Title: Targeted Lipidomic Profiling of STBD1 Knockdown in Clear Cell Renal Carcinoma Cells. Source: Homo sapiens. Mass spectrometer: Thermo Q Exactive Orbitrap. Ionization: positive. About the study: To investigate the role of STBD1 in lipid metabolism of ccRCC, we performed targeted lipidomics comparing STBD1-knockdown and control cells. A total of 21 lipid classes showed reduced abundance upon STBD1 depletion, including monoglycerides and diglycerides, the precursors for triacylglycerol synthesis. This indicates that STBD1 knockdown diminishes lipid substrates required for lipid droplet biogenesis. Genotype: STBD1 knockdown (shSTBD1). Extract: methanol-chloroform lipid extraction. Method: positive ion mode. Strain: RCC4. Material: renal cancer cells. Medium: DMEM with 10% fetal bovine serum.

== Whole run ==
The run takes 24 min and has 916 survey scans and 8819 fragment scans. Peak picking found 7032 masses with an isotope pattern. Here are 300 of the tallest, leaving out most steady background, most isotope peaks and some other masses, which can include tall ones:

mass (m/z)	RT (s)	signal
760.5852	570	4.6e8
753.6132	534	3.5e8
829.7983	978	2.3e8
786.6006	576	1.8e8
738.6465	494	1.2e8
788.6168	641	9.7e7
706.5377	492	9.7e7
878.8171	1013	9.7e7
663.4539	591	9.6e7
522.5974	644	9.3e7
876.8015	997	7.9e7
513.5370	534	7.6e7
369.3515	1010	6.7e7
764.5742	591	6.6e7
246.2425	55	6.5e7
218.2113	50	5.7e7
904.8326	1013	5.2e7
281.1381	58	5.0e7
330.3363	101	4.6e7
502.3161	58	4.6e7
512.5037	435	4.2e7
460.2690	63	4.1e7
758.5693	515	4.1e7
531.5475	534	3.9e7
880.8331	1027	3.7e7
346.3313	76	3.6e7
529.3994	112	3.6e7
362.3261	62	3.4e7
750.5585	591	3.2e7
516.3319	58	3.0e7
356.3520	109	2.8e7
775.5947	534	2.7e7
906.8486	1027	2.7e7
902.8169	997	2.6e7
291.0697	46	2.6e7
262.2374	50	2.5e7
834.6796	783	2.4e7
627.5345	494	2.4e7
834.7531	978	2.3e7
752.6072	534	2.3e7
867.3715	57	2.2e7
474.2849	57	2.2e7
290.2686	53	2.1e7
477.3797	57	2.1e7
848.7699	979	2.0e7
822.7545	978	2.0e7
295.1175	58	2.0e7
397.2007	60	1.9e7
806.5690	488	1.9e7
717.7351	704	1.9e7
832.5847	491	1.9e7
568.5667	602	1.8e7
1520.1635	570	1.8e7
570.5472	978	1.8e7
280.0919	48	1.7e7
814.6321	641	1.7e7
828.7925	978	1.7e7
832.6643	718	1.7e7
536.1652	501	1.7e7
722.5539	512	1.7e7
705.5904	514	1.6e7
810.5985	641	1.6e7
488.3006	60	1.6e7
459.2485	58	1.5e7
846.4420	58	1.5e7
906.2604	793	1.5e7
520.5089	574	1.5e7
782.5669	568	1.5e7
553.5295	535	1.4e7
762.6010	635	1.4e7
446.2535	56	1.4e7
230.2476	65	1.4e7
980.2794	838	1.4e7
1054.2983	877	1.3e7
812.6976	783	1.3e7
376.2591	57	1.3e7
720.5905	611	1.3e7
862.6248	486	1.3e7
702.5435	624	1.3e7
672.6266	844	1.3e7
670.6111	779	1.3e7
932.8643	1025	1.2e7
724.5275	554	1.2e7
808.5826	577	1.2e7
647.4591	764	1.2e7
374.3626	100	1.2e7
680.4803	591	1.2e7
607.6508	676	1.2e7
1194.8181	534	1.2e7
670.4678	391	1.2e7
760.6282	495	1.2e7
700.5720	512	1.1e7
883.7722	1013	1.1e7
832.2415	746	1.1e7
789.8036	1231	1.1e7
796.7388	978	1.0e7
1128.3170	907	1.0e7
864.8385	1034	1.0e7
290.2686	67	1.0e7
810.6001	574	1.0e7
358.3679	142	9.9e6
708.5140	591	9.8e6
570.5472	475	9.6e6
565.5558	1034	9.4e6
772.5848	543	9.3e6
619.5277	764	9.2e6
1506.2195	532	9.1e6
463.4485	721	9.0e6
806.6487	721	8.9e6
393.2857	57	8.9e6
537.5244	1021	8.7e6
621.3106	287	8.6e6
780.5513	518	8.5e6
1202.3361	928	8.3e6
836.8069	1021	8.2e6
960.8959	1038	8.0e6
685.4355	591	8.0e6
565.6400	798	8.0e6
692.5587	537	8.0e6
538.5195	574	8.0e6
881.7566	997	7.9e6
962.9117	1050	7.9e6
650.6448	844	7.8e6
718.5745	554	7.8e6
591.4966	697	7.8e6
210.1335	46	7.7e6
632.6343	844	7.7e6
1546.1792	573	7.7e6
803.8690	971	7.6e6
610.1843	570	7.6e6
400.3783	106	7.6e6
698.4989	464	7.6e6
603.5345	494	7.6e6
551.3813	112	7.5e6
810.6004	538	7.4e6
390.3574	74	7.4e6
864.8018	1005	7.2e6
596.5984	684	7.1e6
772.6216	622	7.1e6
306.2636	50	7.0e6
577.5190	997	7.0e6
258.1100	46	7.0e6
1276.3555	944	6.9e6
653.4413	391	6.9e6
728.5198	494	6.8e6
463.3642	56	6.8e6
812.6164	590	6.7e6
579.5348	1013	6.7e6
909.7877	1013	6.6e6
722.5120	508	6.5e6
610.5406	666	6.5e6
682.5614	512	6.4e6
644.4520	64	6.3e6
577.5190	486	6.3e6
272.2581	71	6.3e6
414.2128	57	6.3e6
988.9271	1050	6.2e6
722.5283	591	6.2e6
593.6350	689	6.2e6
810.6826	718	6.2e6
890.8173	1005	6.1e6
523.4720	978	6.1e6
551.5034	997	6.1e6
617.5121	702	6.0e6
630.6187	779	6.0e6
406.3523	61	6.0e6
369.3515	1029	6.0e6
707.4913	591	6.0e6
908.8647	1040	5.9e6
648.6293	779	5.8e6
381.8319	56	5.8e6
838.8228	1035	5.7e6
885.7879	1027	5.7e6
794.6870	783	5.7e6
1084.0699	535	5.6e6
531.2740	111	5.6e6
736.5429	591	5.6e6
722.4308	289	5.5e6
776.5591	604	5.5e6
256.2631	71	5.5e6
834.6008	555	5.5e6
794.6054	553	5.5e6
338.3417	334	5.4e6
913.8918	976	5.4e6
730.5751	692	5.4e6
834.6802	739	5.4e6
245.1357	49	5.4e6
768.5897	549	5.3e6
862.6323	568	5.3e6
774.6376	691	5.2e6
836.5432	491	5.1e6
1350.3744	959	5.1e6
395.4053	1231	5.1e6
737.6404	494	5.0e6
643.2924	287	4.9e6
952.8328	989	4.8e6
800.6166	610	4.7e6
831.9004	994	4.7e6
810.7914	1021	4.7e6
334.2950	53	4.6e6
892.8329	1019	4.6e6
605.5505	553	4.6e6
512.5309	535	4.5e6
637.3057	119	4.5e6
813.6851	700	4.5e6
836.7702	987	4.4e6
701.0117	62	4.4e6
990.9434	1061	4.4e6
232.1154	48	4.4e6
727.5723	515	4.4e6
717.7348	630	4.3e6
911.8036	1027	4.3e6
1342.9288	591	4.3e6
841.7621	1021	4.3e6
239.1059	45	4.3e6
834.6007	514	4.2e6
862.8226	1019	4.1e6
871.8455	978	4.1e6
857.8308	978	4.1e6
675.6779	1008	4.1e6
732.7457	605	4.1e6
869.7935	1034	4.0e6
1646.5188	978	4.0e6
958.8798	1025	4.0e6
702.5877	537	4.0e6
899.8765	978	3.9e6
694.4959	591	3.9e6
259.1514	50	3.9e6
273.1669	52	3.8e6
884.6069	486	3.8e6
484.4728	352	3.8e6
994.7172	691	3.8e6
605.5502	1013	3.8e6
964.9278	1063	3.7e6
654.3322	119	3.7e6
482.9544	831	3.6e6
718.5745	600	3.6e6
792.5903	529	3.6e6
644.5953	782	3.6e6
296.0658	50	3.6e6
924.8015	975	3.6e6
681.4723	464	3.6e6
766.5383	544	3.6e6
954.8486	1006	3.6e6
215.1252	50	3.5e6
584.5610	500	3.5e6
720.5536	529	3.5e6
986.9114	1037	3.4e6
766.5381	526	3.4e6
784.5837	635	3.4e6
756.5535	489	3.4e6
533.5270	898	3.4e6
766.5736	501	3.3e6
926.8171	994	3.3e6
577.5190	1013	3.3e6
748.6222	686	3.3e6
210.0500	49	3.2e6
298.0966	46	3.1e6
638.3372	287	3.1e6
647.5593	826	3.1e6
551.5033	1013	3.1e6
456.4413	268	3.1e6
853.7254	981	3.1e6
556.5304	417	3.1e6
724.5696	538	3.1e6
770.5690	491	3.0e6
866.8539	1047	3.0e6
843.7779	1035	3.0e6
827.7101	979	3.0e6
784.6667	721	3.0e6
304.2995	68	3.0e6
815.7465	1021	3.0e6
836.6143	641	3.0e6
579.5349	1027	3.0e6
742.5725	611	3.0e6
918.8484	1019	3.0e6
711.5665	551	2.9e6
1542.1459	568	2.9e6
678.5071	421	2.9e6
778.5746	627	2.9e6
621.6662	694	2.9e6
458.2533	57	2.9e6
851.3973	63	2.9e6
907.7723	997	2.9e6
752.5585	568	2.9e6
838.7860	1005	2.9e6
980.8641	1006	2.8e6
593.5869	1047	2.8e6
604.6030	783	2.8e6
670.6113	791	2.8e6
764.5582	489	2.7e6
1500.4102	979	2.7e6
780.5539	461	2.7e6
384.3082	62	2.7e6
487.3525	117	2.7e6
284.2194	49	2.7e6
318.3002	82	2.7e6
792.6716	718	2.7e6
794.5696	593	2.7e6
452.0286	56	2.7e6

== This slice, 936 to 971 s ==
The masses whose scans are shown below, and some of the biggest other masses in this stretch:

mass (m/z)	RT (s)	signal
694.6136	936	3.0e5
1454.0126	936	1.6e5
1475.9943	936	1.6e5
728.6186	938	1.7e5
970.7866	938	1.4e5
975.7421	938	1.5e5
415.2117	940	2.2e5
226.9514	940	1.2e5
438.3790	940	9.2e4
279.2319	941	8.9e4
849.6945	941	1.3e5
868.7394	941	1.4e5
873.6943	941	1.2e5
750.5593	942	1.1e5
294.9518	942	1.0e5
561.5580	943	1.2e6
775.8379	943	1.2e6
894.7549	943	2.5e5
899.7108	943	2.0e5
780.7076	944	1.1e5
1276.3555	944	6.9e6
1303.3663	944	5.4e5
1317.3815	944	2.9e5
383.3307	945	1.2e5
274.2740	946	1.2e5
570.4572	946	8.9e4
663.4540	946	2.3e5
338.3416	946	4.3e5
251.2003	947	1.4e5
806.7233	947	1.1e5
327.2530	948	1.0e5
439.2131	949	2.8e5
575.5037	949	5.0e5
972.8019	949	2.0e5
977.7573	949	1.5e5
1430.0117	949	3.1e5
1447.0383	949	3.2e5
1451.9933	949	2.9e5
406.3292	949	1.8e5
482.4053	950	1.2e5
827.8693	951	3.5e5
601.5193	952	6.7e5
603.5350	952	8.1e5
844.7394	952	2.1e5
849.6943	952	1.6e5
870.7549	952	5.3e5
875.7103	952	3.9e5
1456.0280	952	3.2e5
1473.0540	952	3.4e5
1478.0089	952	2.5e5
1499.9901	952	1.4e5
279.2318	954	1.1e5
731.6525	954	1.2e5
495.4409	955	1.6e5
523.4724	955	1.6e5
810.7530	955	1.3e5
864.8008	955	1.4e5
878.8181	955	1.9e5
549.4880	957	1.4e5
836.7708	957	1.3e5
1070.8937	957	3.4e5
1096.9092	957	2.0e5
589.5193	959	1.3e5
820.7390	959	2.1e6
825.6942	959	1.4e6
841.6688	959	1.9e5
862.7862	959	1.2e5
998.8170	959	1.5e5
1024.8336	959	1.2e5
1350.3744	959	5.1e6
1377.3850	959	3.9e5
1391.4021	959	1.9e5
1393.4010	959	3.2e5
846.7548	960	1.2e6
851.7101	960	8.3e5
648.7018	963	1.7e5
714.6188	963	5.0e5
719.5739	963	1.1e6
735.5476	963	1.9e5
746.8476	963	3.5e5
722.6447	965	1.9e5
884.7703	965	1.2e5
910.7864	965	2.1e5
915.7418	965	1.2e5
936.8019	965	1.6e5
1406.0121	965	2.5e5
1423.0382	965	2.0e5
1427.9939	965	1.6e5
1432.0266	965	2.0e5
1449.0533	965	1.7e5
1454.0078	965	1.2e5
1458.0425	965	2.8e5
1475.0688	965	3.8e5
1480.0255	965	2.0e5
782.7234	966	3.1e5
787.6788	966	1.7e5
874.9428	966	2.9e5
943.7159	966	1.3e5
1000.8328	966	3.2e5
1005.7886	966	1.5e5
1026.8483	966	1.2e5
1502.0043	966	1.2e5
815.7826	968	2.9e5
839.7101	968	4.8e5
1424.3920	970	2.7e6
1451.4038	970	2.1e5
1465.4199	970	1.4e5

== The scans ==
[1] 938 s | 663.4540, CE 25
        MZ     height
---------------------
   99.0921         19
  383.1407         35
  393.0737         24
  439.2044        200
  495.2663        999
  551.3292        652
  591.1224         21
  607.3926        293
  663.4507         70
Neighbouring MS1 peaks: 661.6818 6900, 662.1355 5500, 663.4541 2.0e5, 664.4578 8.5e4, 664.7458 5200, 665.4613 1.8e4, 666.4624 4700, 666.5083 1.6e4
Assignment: C42H63O4P, seen as [M+H]+. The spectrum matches Tris(2,4-di-tert-butylphenyl)phosphate, O(c1ccc(C(C)(C)C)cc1C(C)(C)C)P(=O)(Oc1ccc(C(C)(C)C)cc1C(C)(C)C)Oc1ccc(C(C)(C)C)cc1C(C)(C)C (MSI level 2). Compound class: Organic phosphoric acids and derivatives.
Peaks: 663.4507 = C42H64O4P+ precursor; 607.3926 = C38H56O4P+ loss of C4H8; 551.3292 = C34H48O4P+; 439.2044 = C26H32O4P+

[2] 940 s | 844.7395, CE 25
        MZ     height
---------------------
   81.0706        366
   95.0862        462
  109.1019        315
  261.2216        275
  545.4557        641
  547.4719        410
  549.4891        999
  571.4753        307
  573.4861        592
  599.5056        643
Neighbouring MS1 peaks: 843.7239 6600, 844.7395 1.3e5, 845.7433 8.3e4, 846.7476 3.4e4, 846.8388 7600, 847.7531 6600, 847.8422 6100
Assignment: triacylglycerol; TG 50:4; C53H94O6; [M+NH4]+.
Peaks: 599.5056 = C39H67O4+; 571.4753 = C37H63O4+; 549.4891 = C35H65O4+; 261.2216 = C18H29O+; 109.1019 = C8H13+; 95.0862 = C7H11+; 81.0706 = C6H9+

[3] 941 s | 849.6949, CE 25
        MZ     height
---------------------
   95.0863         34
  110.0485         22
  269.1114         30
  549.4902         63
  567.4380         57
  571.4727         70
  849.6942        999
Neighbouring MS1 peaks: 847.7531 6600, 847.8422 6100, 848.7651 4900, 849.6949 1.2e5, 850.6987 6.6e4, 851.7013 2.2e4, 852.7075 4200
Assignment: Ion formula probably C53H94NaO6+.
Peaks: 849.6942 = C53H94NaO6+ precursor; 571.4727 = C35H64NaO4+; 549.4902 = C35H65O4+; 95.0863 = C7H11+

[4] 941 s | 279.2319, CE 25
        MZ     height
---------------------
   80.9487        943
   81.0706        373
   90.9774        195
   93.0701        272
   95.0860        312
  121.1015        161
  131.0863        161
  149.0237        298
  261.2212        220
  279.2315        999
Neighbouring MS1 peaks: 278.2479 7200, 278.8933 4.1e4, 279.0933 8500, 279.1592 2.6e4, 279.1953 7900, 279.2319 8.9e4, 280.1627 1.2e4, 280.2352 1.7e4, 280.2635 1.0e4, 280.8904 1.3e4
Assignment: Fragments with one fitting formula: 121.1015 C9H13+, 95.0860 C7H11+, 93.0701 C7H9+, 81.0706 C6H9+. No confident formula. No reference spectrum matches.

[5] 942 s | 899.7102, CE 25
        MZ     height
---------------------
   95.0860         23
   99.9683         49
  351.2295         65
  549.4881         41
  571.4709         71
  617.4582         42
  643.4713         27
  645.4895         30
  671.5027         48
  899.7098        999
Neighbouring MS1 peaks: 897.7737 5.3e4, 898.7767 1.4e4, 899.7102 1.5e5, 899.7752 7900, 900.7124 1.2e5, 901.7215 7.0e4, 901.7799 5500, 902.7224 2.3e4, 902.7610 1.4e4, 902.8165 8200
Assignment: Ion formula probably C57H96NaO6+.
Peaks: 899.7098 = C57H96NaO6+ precursor; 671.5027 = C43H68NaO4+; 643.4713 = C41H64NaO4+; 571.4709 = C35H64NaO4+; 549.4881 = C33H66NaO4+; 95.0860 = C7H11+

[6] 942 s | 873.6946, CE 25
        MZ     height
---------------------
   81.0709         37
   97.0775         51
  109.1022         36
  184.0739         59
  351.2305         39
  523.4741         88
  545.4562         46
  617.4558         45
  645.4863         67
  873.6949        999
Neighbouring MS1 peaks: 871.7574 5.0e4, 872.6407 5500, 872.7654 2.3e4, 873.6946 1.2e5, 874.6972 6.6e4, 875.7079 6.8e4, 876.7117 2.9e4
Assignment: Fragments with one fitting formula: 109.1022 C8H13+. No confident formula. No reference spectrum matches.

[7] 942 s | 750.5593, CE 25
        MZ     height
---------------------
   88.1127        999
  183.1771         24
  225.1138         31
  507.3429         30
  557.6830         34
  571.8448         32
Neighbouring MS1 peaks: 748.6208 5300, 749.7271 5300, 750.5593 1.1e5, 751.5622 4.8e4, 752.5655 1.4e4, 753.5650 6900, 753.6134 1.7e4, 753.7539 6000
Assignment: Fragments with one fitting formula: 88.1127 C5H14N+. Formula candidates: C47H77NO4P+, score 0.17. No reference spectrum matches.

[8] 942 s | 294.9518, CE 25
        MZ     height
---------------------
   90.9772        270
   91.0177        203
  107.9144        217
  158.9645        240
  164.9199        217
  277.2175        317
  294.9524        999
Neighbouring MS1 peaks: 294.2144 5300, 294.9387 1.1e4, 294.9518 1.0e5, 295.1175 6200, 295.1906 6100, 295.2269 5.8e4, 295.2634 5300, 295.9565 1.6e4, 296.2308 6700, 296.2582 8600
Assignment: Reads as inorganic or metal-containing ion. (p = 0.80)

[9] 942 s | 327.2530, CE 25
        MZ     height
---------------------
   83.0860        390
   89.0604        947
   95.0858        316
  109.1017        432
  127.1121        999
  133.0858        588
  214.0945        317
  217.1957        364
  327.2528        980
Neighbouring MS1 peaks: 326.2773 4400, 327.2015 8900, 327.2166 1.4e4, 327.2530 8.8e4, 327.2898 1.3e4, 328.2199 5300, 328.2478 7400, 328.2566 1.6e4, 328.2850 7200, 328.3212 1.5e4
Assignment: Composition C19H35O4+; not identified further. (p = 1.00).
Peaks: 327.2528 = C19H35O4+ precursor; 217.1957 = C16H25+; 127.1121 = C8H15O+; 109.1017 = C8H13+; 95.0858 = C7H11+; 83.0860 = C6H11+

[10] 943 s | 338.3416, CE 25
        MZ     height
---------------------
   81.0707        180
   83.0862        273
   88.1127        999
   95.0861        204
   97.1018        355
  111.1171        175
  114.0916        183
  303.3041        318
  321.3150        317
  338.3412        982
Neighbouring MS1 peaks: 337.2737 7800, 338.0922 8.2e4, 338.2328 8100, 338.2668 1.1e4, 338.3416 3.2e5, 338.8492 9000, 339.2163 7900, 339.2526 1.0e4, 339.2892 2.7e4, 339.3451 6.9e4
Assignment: Fragments with one fitting formula: 114.0916 C6H12NO+, 111.1171 C8H15+, 97.1018 C7H13+, 95.0861 C7H11+, 88.1127 C5H14N+, 83.0862 C6H11+, 81.0707 C6H9+. No confident formula. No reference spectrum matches.

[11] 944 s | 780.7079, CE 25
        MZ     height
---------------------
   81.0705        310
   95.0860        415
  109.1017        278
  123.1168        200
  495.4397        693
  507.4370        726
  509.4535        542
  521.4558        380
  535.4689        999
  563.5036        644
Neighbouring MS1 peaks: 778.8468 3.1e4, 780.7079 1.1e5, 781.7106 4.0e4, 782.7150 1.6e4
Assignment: Lipid: TG 45:1 (C48H90O6, [M+NH4]+).
Peaks: 123.1168 = C9H15+; 109.1017 = C8H13+; 95.0860 = C7H11+; 81.0705 = C6H9+

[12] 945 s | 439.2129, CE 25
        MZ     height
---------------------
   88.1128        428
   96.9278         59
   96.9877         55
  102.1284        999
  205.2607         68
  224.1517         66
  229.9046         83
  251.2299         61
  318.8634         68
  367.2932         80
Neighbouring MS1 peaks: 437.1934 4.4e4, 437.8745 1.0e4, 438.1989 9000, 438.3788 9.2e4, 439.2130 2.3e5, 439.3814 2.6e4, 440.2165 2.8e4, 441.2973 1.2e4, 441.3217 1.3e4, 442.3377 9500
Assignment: Fragments with one fitting formula: 102.1284 C6H16N+, 88.1128 C5H14N+. Formula candidates: C27H27N4O2+, score 0.19. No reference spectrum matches.

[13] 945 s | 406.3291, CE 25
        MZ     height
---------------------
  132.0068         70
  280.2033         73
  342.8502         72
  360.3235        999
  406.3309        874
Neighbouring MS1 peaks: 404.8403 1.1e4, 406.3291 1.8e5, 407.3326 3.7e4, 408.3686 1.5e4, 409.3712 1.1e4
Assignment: Ion formula probably C23H45NNaO3+. A better scan would help confirm this.

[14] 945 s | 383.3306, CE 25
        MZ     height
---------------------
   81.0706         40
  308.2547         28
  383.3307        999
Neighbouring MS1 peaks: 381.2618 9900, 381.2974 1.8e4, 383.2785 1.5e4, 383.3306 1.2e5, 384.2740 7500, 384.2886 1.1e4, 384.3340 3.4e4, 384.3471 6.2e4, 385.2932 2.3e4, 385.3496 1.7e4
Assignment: Ion formula probably C27H43O+. A better scan would help confirm this. (p = 0.81).
Candidates for C27H42O [M+H]+, with the chance of each: 3,5-cholestadien-7-one, CC(C)CCCC(C)C1CCC2C3C(=O)C=C4C=CCCC4(C)C3CCC12C (25%); not listed (75%)
Peaks: 383.3307 = C27H43O+ precursor; 81.0706 = C6H9+

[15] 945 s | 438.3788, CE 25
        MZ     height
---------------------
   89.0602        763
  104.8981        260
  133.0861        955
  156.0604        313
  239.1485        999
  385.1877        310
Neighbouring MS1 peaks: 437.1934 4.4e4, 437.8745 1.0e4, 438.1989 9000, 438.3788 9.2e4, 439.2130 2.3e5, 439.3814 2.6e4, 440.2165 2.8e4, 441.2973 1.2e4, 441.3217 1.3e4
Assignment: Ion formula probably C23H52NO6+. A better scan would help confirm this.

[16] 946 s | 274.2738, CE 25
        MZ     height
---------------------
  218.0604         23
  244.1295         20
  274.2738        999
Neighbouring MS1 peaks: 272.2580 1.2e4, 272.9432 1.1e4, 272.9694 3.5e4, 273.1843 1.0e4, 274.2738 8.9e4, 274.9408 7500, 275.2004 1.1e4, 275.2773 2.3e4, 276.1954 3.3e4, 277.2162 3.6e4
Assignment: Ion formula probably C16H36NO2+. A better scan would help confirm this.

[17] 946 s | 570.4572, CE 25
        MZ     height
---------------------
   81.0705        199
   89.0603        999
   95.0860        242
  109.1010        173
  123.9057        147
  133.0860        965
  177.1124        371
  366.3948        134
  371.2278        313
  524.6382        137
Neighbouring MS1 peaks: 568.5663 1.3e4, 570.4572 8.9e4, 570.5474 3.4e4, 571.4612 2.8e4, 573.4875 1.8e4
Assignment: C29H64NO9+; most likely C29H60O9 as [M+NH4]+. No structure assigned. (p = 0.92). Class: Organooxygen compounds.
Candidates for C29H60O9 [M+NH4]+, with the chance of each: CCCCCCCCCCCC(C)OCCOCCOCCOCCOCCOCCOCCOCCO (26%); CCCCCCCCCCCCCOCCOCCOCCOCCOCCOCCOCCOCCO (14%); CCCCCCCCCCC(CC)OCCOCCOCCOCCOCCOCCOCCOCCO (in silico) (4%); CCCCCCC(CCCCCC)OCCOCCOCCOCCOCCOCCOCCOCCO (in silico) (3%); not listed (53%)
Peaks: 177.1124 = C8H17O4+; 133.0860 = C6H13O3+; 109.1010 = C8H13+; 95.0860 = C7H11+; 89.0603 = C4H9O2+; 81.0705 = C6H9+

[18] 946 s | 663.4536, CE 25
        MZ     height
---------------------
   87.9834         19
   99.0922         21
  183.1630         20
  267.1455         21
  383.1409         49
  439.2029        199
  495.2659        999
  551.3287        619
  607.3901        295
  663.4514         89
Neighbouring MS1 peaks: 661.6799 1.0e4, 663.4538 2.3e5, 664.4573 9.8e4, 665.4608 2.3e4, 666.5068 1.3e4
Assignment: [M+H]+ of C42H63O4P, probably Tris(2,4-di-tert-butylphenyl)phosphate, CC(C)(C)c1ccc(OP(=O)(Oc2ccc(C(C)(C)C)cc2C(C)(C)C)Oc2ccc(C(C)(C)C)cc2C(C)(C)C)c(C(C)(C)C)c1.

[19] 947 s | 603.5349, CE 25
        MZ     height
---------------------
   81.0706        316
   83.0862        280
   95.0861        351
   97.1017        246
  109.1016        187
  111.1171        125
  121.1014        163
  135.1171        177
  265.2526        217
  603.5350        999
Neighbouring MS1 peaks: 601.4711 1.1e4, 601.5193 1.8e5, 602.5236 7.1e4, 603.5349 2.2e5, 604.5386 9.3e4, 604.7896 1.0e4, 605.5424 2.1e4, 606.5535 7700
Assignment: Composition C39H71O4+; not identified further. (p = 1.00). Class: Glycerolipids.
Peaks: 603.5350 = C39H71O4+ precursor; 135.1171 = C10H15+; 121.1014 = C9H13+; 111.1171 = C8H15+; 109.1016 = C8H13+; 97.1017 = C7H13+; 95.0861 = C7H11+; 83.0862 = C6H11+; 81.0706 = C6H9+

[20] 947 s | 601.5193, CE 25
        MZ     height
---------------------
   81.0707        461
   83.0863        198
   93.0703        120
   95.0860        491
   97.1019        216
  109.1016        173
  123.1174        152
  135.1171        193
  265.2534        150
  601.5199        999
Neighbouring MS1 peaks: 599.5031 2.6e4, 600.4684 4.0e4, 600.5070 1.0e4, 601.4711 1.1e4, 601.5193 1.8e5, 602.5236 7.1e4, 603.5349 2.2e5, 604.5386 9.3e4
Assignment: Composition C39H69O4+; not identified further. (p = 1.00). Class: Glycerolipids.
Peaks: 601.5199 = C39H69O4+ precursor; 265.2534 = C18H33O+; 135.1171 = C10H15+; 123.1174 = C9H15+; 109.1016 = C8H13+; 97.1019 = C7H13+; 95.0860 = C7H11+; 93.0703 = C7H9+; 83.0863 = C6H11+; 81.0707 = C6H9+

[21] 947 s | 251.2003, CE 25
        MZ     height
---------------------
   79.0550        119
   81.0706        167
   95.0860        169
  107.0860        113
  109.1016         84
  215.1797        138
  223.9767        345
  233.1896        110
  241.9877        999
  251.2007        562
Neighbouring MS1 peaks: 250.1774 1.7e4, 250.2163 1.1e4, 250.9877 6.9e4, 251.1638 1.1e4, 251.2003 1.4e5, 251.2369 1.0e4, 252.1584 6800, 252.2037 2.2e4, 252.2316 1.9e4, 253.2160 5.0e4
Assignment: Composition C16H27O2+; not identified further.

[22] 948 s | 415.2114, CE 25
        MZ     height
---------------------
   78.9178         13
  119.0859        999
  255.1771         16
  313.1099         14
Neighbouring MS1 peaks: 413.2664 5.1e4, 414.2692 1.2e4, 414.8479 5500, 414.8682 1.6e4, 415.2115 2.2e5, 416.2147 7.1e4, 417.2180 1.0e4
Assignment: Composition C24H31O6+; not identified further. (p = 0.92).
Peaks: 119.0859 = C9H11+

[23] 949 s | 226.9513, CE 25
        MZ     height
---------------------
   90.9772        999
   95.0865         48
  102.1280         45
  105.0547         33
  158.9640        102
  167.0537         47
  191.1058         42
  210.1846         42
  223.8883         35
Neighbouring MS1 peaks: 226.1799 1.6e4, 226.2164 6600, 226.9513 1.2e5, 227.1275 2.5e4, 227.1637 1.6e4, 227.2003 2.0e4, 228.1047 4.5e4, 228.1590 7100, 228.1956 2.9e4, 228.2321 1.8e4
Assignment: Reads as salt cluster ion. (p = 0.97)

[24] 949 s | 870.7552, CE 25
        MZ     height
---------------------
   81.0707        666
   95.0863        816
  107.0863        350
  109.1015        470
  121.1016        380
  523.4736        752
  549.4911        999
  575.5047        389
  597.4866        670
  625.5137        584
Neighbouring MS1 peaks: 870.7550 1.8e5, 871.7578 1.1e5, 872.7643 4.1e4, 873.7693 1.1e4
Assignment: Level 3: TG 52:5 | C55H96O6 | [M+NH4]+.
Peaks: 575.5047 = C37H67O4+; 549.4911 = C35H65O4+; 523.4736 = C33H63O4+; 121.1016 = C9H13+; 109.1015 = C8H13+; 107.0863 = C8H11+; 95.0863 = C7H11+; 81.0707 = C6H9+

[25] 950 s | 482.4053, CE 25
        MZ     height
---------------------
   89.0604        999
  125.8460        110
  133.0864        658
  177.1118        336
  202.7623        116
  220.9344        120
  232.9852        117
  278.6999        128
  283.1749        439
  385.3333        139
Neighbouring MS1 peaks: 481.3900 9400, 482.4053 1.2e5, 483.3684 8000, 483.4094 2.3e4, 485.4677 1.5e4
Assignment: C25H56NO7+; most likely C25H52O7 as [M+NH4]+. No structure assigned. (p = 0.92). Class: Organooxygen compounds. A better scan would help confirm this.
Candidates for C25H52O7 [M+NH4]+, with the chance of each: CCCCCCCCCCCCCOCCOCCOCCOCCOCCOCCO (45%); not listed (55%)
Peaks: 385.3333 = C23H45O4+

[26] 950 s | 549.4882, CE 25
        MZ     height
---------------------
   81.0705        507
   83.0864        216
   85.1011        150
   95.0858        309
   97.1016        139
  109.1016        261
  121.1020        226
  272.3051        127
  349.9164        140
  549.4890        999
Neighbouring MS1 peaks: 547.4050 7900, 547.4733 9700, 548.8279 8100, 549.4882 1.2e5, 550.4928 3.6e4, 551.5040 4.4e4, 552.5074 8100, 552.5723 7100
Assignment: Composition C35H65O4+; not identified further. (p = 1.00). Class: Glycerolipids.
Peaks: 549.4890 = C35H65O4+ precursor; 121.1020 = C9H13+; 109.1016 = C8H13+; 97.1016 = C7H13+; 95.0858 = C7H11+; 85.1011 = C6H13+; 83.0864 = C6H11+; 81.0705 = C6H9+

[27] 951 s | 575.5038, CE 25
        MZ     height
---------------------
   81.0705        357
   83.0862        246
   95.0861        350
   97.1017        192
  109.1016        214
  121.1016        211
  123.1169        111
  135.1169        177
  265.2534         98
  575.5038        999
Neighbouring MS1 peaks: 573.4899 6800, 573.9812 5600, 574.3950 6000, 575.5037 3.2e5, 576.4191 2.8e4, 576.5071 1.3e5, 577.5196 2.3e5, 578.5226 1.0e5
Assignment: Appears at about the same time as scan 24, whose fragments include this mass, so it may be a piece formed before the scan. From this scan alone: Ion formula probably C37H67O4+. This spectrum alone may not be enough to confirm it. (p = 0.62).
Peaks: 575.5038 = C37H67O4+ precursor; 265.2534 = C18H33O+; 135.1169 = C10H15+; 123.1169 = C9H15+; 121.1016 = C9H13+; 109.1016 = C8H13+; 97.1017 = C7H13+; 95.0861 = C7H11+; 83.0862 = C6H11+; 81.0705 = C6H9+

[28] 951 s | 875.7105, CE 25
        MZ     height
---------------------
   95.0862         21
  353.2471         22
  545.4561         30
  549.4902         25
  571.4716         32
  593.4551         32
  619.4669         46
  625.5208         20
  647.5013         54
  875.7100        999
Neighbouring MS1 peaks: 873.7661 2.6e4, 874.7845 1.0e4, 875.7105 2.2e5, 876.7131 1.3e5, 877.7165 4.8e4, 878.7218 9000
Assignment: Elutes with scan 24, and together they fit one molecule, C55H96O6, as [M+NH4]+ there and [M+Na]+ here. From this scan alone: Fragments with one fitting formula: 95.0862 C7H11+. No confident formula. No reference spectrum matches.

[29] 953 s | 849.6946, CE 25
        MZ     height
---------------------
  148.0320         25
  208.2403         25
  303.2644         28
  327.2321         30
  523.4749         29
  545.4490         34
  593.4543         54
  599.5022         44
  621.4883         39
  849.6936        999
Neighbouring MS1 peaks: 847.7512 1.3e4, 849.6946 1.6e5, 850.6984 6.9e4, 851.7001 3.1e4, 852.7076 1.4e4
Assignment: This mass peaks at the same time as that of scan 2, and together they fit one molecule, C53H94O6, as [M+NH4]+ there and [M+Na]+ here. So this ion is probably C53H94NaO6+.
Peaks: 849.6936 = C53H94NaO6+ precursor; 621.4883 = C39H66NaO4+; 599.5022 = C37H68NaO4+; 523.4749 = C33H63O4+; 327.2321 = C20H32NaO2+

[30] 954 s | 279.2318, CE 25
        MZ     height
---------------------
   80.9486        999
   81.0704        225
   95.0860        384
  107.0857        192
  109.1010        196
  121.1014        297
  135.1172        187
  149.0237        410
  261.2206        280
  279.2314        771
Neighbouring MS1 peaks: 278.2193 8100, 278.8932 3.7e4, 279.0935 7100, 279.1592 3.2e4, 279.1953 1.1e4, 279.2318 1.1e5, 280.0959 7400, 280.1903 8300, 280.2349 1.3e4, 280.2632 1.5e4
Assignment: Fragments with one fitting formula: 135.1172 C10H15+, 121.1014 C9H13+, 107.0857 C8H11+, 95.0860 C7H11+, 81.0704 C6H9+. No confident formula. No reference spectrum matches.

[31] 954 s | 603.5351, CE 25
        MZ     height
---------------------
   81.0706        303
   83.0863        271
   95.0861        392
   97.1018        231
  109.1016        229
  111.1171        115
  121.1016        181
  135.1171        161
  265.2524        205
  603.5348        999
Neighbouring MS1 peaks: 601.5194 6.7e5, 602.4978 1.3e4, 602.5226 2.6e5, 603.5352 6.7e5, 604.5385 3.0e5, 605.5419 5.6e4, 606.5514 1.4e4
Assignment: Composition C39H71O4+; not identified further. (p = 1.00).
Peaks: 603.5348 = C39H71O4+ precursor; 135.1171 = C10H15+; 121.1016 = C9H13+; 111.1171 = C8H15+; 109.1016 = C8H13+; 97.1018 = C7H13+; 95.0861 = C7H11+; 83.0863 = C6H11+; 81.0706 = C6H9+

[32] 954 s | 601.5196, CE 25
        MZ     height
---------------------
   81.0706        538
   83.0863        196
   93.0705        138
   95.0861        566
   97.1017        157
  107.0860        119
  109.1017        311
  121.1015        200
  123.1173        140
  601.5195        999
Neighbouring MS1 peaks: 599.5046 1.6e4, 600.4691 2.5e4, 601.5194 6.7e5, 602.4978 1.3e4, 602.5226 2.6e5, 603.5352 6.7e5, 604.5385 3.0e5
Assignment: Composition C39H69O4+; not identified further. (p = 1.00). Class: Glycerolipids.
Peaks: 601.5195 = C39H69O4+ precursor; 123.1173 = C9H15+; 121.1015 = C9H13+; 109.1017 = C8H13+; 107.0860 = C8H11+; 97.1017 = C7H13+; 95.0861 = C7H11+; 93.0705 = C7H9+; 83.0863 = C6H11+; 81.0706 = C6H9+

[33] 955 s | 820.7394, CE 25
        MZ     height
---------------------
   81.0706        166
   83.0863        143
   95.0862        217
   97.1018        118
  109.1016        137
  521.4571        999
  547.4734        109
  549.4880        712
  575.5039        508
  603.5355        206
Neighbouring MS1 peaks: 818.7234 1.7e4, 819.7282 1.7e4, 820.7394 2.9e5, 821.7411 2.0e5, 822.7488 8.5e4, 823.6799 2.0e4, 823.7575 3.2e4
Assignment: [M+NH4]+ of TG 48:2, C51H94O6 (rule-based lipid annotation).
Peaks: 547.4734 = C35H63O4+; 109.1016 = C8H13+; 97.1018 = C7H13+; 95.0862 = C7H11+; 83.0863 = C6H11+; 81.0706 = C6H9+

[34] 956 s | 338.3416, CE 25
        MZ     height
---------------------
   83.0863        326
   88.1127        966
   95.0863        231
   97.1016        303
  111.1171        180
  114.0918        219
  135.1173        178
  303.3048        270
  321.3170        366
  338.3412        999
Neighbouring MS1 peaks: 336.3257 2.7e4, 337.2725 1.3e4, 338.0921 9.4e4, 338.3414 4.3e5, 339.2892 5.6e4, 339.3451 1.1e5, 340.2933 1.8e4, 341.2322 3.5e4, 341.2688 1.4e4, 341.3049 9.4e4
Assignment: Level 4: C22H43NO | [M+H]+.
Peaks: 338.3412 = C22H44NO+ precursor; 321.3170 = C22H41O+ loss of NH3; 135.1173 = C10H15+; 114.0918 = C6H12NO+; 111.1171 = C8H15+; 97.1016 = C7H13+; 95.0863 = C7H11+; 88.1127 = C5H14N+; 83.0863 = C6H11+

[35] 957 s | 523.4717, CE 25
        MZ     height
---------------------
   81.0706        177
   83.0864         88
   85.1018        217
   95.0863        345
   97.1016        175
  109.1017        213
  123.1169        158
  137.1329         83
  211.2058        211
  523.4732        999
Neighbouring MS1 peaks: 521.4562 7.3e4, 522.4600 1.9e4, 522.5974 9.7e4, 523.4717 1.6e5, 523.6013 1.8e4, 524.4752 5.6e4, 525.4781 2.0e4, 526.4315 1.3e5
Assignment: Comes out with scan 24, which has this ion among its fragments, so it may be a piece broken off in the ion source. From this scan alone: Ion formula probably C33H63O4+. (p = 0.66).
Peaks: 523.4732 = C33H63O4+ precursor; 211.2058 = C14H27O+; 137.1329 = C10H17+; 123.1169 = C9H15+; 109.1017 = C8H13+; 97.1016 = C7H13+; 95.0863 = C7H11+; 85.1018 = C6H13+; 83.0864 = C6H11+; 81.0706 = C6H9+

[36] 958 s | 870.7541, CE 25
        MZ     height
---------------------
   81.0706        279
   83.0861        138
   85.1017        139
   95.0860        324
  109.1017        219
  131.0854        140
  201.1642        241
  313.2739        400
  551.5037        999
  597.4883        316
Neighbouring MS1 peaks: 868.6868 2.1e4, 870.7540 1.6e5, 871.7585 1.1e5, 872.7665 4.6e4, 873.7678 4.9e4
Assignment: [M+NH4]+ of TG 52:5, C55H96O6 (rule-based lipid annotation).
Peaks: 201.1642 = C15H21+; 131.0854 = C10H11+; 109.1017 = C8H13+; 95.0860 = C7H11+; 85.1017 = C6H13+; 83.0861 = C6H11+; 81.0706 = C6H9+

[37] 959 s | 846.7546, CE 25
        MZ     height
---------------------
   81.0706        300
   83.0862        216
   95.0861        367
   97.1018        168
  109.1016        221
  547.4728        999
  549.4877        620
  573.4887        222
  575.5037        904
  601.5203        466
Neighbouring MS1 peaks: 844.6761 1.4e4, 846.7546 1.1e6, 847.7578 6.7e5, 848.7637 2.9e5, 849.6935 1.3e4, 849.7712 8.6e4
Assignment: Level 3: TG 50:3 | C53H96O6 | [M+NH4]+.
Peaks: 601.5203 = C39H69O4+; 573.4887 = C37H65O4+; 109.1016 = C8H13+; 97.1018 = C7H13+; 95.0861 = C7H11+; 83.0862 = C6H11+; 81.0706 = C6H9+

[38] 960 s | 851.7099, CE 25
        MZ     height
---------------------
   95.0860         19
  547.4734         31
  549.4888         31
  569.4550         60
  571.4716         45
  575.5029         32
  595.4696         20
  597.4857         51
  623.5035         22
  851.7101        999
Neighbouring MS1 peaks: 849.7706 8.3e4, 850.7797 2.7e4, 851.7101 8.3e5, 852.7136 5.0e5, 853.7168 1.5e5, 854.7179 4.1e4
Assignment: Appears at about the same time as scan 37, and the two masses fit one molecule, C53H96O6, as [M+NH4]+ there and [M+Na]+ here. The ion is then C53H96NaO6+.
Peaks: 851.7101 = C53H96NaO6+ precursor; 623.5035 = C39H68NaO4+; 575.5029 = C35H68NaO4+; 571.4716 = C35H64NaO4+; 569.4550 = C35H62NaO4+; 95.0860 = C7H11+

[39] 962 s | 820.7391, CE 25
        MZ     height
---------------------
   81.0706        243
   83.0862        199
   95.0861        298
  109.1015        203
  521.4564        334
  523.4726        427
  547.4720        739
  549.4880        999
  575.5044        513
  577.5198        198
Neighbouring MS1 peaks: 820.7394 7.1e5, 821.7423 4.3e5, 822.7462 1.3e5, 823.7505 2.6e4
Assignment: [M+NH4]+ of TG 48:2, C51H94O6 (rule-based lipid annotation).
Peaks: 577.5198 = C37H69O4+; 575.5044 = C37H67O4+; 109.1015 = C8H13+; 95.0861 = C7H11+; 83.0862 = C6H11+; 81.0706 = C6H9+

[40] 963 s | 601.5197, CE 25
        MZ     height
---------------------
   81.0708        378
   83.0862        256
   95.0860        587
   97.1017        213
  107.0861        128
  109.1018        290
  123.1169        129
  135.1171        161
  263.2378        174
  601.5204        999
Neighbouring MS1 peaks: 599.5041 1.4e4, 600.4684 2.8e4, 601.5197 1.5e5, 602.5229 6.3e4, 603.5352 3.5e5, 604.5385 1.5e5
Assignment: C39H69O4+; most likely C39H70O5 as [M+H-H2O]+. No structure assigned. (p = 0.90). Class: Glycerolipids.
Peaks: 601.5204 = C39H69O4+ precursor; 263.2378 = C18H31O+; 135.1171 = C10H15+; 123.1169 = C9H15+; 109.1018 = C8H13+; 107.0861 = C8H11+; 97.1017 = C7H13+; 95.0860 = C7H11+; 83.0862 = C6H11+; 81.0708 = C6H9+

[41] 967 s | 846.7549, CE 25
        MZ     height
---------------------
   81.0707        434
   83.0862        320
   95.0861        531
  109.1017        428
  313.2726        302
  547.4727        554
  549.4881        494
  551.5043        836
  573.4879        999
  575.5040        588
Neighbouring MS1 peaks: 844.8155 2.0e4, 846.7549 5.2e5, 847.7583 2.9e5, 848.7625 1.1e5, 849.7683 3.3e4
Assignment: Level 3: TG 50:3 | C53H96O6 | [M+NH4]+.
Peaks: 551.5043 = C35H67O4+; 109.1017 = C8H13+; 95.0861 = C7H11+; 83.0862 = C6H11+; 81.0707 = C6H9+

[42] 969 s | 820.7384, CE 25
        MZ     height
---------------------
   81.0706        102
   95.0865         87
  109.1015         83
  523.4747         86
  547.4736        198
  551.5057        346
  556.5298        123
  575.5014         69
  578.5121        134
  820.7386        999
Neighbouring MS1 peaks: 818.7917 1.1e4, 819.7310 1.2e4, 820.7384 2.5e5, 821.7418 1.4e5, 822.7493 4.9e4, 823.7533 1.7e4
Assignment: triacylglycerol; TG 48:2; C51H94O6; [M+NH4]+.
Peaks: 820.7386 = C51H98NO6+ precursor; 551.5057 = C35H67O4+; 547.4736 = C35H63O4+; 523.4747 = C33H63O4+; 109.1015 = C8H13+; 95.0865 = C7H11+; 81.0706 = C6H9+

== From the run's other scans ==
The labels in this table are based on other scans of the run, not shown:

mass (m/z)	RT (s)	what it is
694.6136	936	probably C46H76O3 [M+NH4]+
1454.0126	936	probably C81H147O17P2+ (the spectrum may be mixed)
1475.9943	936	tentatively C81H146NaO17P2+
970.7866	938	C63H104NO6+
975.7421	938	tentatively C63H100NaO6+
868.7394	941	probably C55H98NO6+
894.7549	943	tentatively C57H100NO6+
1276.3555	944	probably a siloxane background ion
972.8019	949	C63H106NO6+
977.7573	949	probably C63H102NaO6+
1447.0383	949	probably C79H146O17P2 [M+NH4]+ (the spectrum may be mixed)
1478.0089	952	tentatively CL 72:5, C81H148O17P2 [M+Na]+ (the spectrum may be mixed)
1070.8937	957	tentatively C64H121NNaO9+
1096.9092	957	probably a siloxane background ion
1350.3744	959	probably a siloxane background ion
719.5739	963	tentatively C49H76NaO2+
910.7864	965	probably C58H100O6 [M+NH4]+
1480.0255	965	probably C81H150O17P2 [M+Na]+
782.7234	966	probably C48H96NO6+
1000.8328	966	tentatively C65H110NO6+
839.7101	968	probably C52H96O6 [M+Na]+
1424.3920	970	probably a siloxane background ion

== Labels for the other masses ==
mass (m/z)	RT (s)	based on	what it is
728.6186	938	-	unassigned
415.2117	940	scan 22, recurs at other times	C24H31O6+ (perhaps background, or a peak's tail)
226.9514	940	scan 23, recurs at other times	probably a salt cluster ion (perhaps background, or a peak's tail)
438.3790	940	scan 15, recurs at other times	tentatively C23H52NO6+ (perhaps background, or a peak's tail)
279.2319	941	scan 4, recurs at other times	unassigned (perhaps background, or a peak's tail)
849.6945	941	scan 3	tentatively C53H94NaO6+
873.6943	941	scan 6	unassigned
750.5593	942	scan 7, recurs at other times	unassigned (perhaps background, or a peak's tail)
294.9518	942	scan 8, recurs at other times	probably an inorganic or metal-containing ion (perhaps background, or a peak's tail)
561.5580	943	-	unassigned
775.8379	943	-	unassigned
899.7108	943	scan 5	tentatively C57H96NaO6+
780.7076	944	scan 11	TG 45:1, C48H90O6 [M+NH4]+
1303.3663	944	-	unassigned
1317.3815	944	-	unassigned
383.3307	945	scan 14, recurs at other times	tentatively C27H43O+ (perhaps background, or a peak's tail)
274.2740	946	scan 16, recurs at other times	tentatively C16H36NO2+ (perhaps background, or a peak's tail)
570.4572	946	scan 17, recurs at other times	probably C29H60O9 [M+NH4]+ (perhaps background, or a peak's tail)
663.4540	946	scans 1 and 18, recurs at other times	putatively Tris(2,4-di-tert-butylphenyl)phosphate, C42H63O4P [M+H]+, usually a lab contaminant (perhaps background, or a peak's tail)
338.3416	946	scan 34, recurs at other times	probably C22H43NO [M+H]+ (perhaps background, or a peak's tail)
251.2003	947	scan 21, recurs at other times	probably C16H27O2+ (perhaps background, or a peak's tail)
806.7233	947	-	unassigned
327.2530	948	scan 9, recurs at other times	C19H35O4+ (perhaps background, or a peak's tail)
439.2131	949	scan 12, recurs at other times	unassigned (perhaps background, or a peak's tail)
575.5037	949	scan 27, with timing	C37H67O4+, probably an in-source fragment of the molecule that gives 870.7549 (TG 52:5)
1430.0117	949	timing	probably [M+H]+ of the molecule that gives 1447.0383 (C79H146O17P2)
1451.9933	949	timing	probably [M+Na]+ of the molecule that gives 1447.0383 (C79H146O17P2)
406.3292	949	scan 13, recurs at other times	tentatively C23H45NNaO3+ (perhaps background, or a peak's tail)
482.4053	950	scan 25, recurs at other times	probably C25H52O7 [M+NH4]+ (perhaps background, or a peak's tail)
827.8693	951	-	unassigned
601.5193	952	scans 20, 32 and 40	probably C39H70O5 [M+H-H2O]+
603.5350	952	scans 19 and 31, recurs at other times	C39H71O4+ (perhaps background, or a peak's tail)
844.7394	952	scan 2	TG 50:4, C53H94O6 [M+NH4]+
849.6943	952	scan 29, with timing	probably [M+Na]+ of the molecule that gives 844.7394 (TG 50:4)
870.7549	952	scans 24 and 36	TG 52:5, C55H96O6 [M+NH4]+
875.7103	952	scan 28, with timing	probably [M+Na]+ of the molecule that gives 870.7549 (TG 52:5)
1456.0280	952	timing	probably [M+H]+ of the molecule that gives 1478.0089 (tentatively CL 72:5)
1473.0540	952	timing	probably [M+NH4]+ of the molecule that gives 1478.0089 (tentatively CL 72:5)
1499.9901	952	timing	probably [M+2Na-H]+ of the molecule that gives 1478.0089 (tentatively CL 72:5)
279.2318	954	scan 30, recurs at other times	unassigned (perhaps background, or a peak's tail)
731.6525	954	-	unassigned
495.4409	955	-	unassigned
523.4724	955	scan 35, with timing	C33H63O4+, probably an in-source fragment of the molecule that gives 870.7549 (TG 52:5)
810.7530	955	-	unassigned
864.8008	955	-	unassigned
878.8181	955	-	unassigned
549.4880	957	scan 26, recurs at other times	C35H65O4+ (perhaps background, or a peak's tail)
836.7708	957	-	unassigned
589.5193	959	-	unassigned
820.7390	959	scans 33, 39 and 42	TG 48:2, C51H94O6 [M+NH4]+
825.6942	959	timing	probably [M+Na]+ of the molecule that gives 820.7390 (TG 48:2)
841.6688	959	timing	probably [M+K]+ of the molecule that gives 820.7390 (TG 48:2)
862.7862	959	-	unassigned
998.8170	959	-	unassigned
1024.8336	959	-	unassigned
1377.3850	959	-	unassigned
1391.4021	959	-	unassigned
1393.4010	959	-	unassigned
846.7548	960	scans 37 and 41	TG 50:3, C53H96O6 [M+NH4]+
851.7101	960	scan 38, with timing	probably [M+Na]+ of the molecule that gives 846.7548 (TG 50:3)
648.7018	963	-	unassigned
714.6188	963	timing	probably [M+NH4]+ of the molecule that gives 719.5739 (tentatively C49H76O2)
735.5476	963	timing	probably [M+K]+ of the molecule that gives 719.5739 (tentatively C49H76O2)
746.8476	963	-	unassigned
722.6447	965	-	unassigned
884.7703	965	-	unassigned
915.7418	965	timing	probably [M+Na]+ of the molecule that gives 910.7864 (C58H100O6)
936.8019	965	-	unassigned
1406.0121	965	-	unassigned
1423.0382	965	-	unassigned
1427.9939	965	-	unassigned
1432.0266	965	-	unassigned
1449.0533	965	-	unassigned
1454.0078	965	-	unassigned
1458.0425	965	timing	probably [M+H]+ of the molecule that gives 1480.0255 (C81H150O17P2)
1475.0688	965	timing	probably [M+NH4]+ of the molecule that gives 1480.0255 (C81H150O17P2)
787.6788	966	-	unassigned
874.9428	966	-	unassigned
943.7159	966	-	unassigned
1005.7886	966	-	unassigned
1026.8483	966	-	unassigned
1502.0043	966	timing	probably [M+2Na-H]+ of the molecule that gives 1480.0255 (C81H150O17P2)
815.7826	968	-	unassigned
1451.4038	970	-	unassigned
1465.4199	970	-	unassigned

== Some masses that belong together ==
- At 949 s, 3 masses probably come from one molecule, C79H146O17P2: 1447.0383 [M+NH4]+, 1430.0117 [M+H]+ and 1451.9933 [M+Na]+.
- At 952 s, 4 masses probably come from one molecule, TG 52:5 (C55H96O6): 870.7549 [M+NH4]+, 875.7103 [M+Na]+, 523.4724 fragment and 575.5037 fragment.
- At 952 s, 2 masses probably come from one molecule, TG 50:4 (C53H94O6): 844.7394 [M+NH4]+ and 849.6943 [M+Na]+.
- At 952 s, 4 masses probably come from one molecule, tentatively CL 72:5 (C81H148O17P2): 1478.0089 [M+Na]+, 1456.0280 [M+H]+, 1473.0540 [M+NH4]+ and 1499.9901 [M+2Na-H]+.
- At 959 s, 3 masses probably come from one molecule, TG 48:2 (C51H94O6): 820.7390 [M+NH4]+, 825.6942 [M+Na]+ and 841.6688 [M+K]+.
- At 960 s, 2 masses probably come from one molecule, TG 50:3 (C53H96O6): 846.7548 [M+NH4]+ and 851.7101 [M+Na]+.
- At 963 s, 3 masses probably come from one molecule, C49H76O2: 719.5739 [M+Na]+, 714.6188 [M+NH4]+ and 735.5476 [M+K]+.
- At 965 s, 2 masses probably come from one molecule, C58H100O6: 910.7864 [M+NH4]+ and 915.7418 [M+Na]+.
- At 965 s, 4 masses probably come from one molecule, C81H150O17P2: 1480.0255 [M+Na]+, 1458.0425 [M+H]+, 1475.0688 [M+NH4]+ and 1502.0043 [M+2Na-H]+.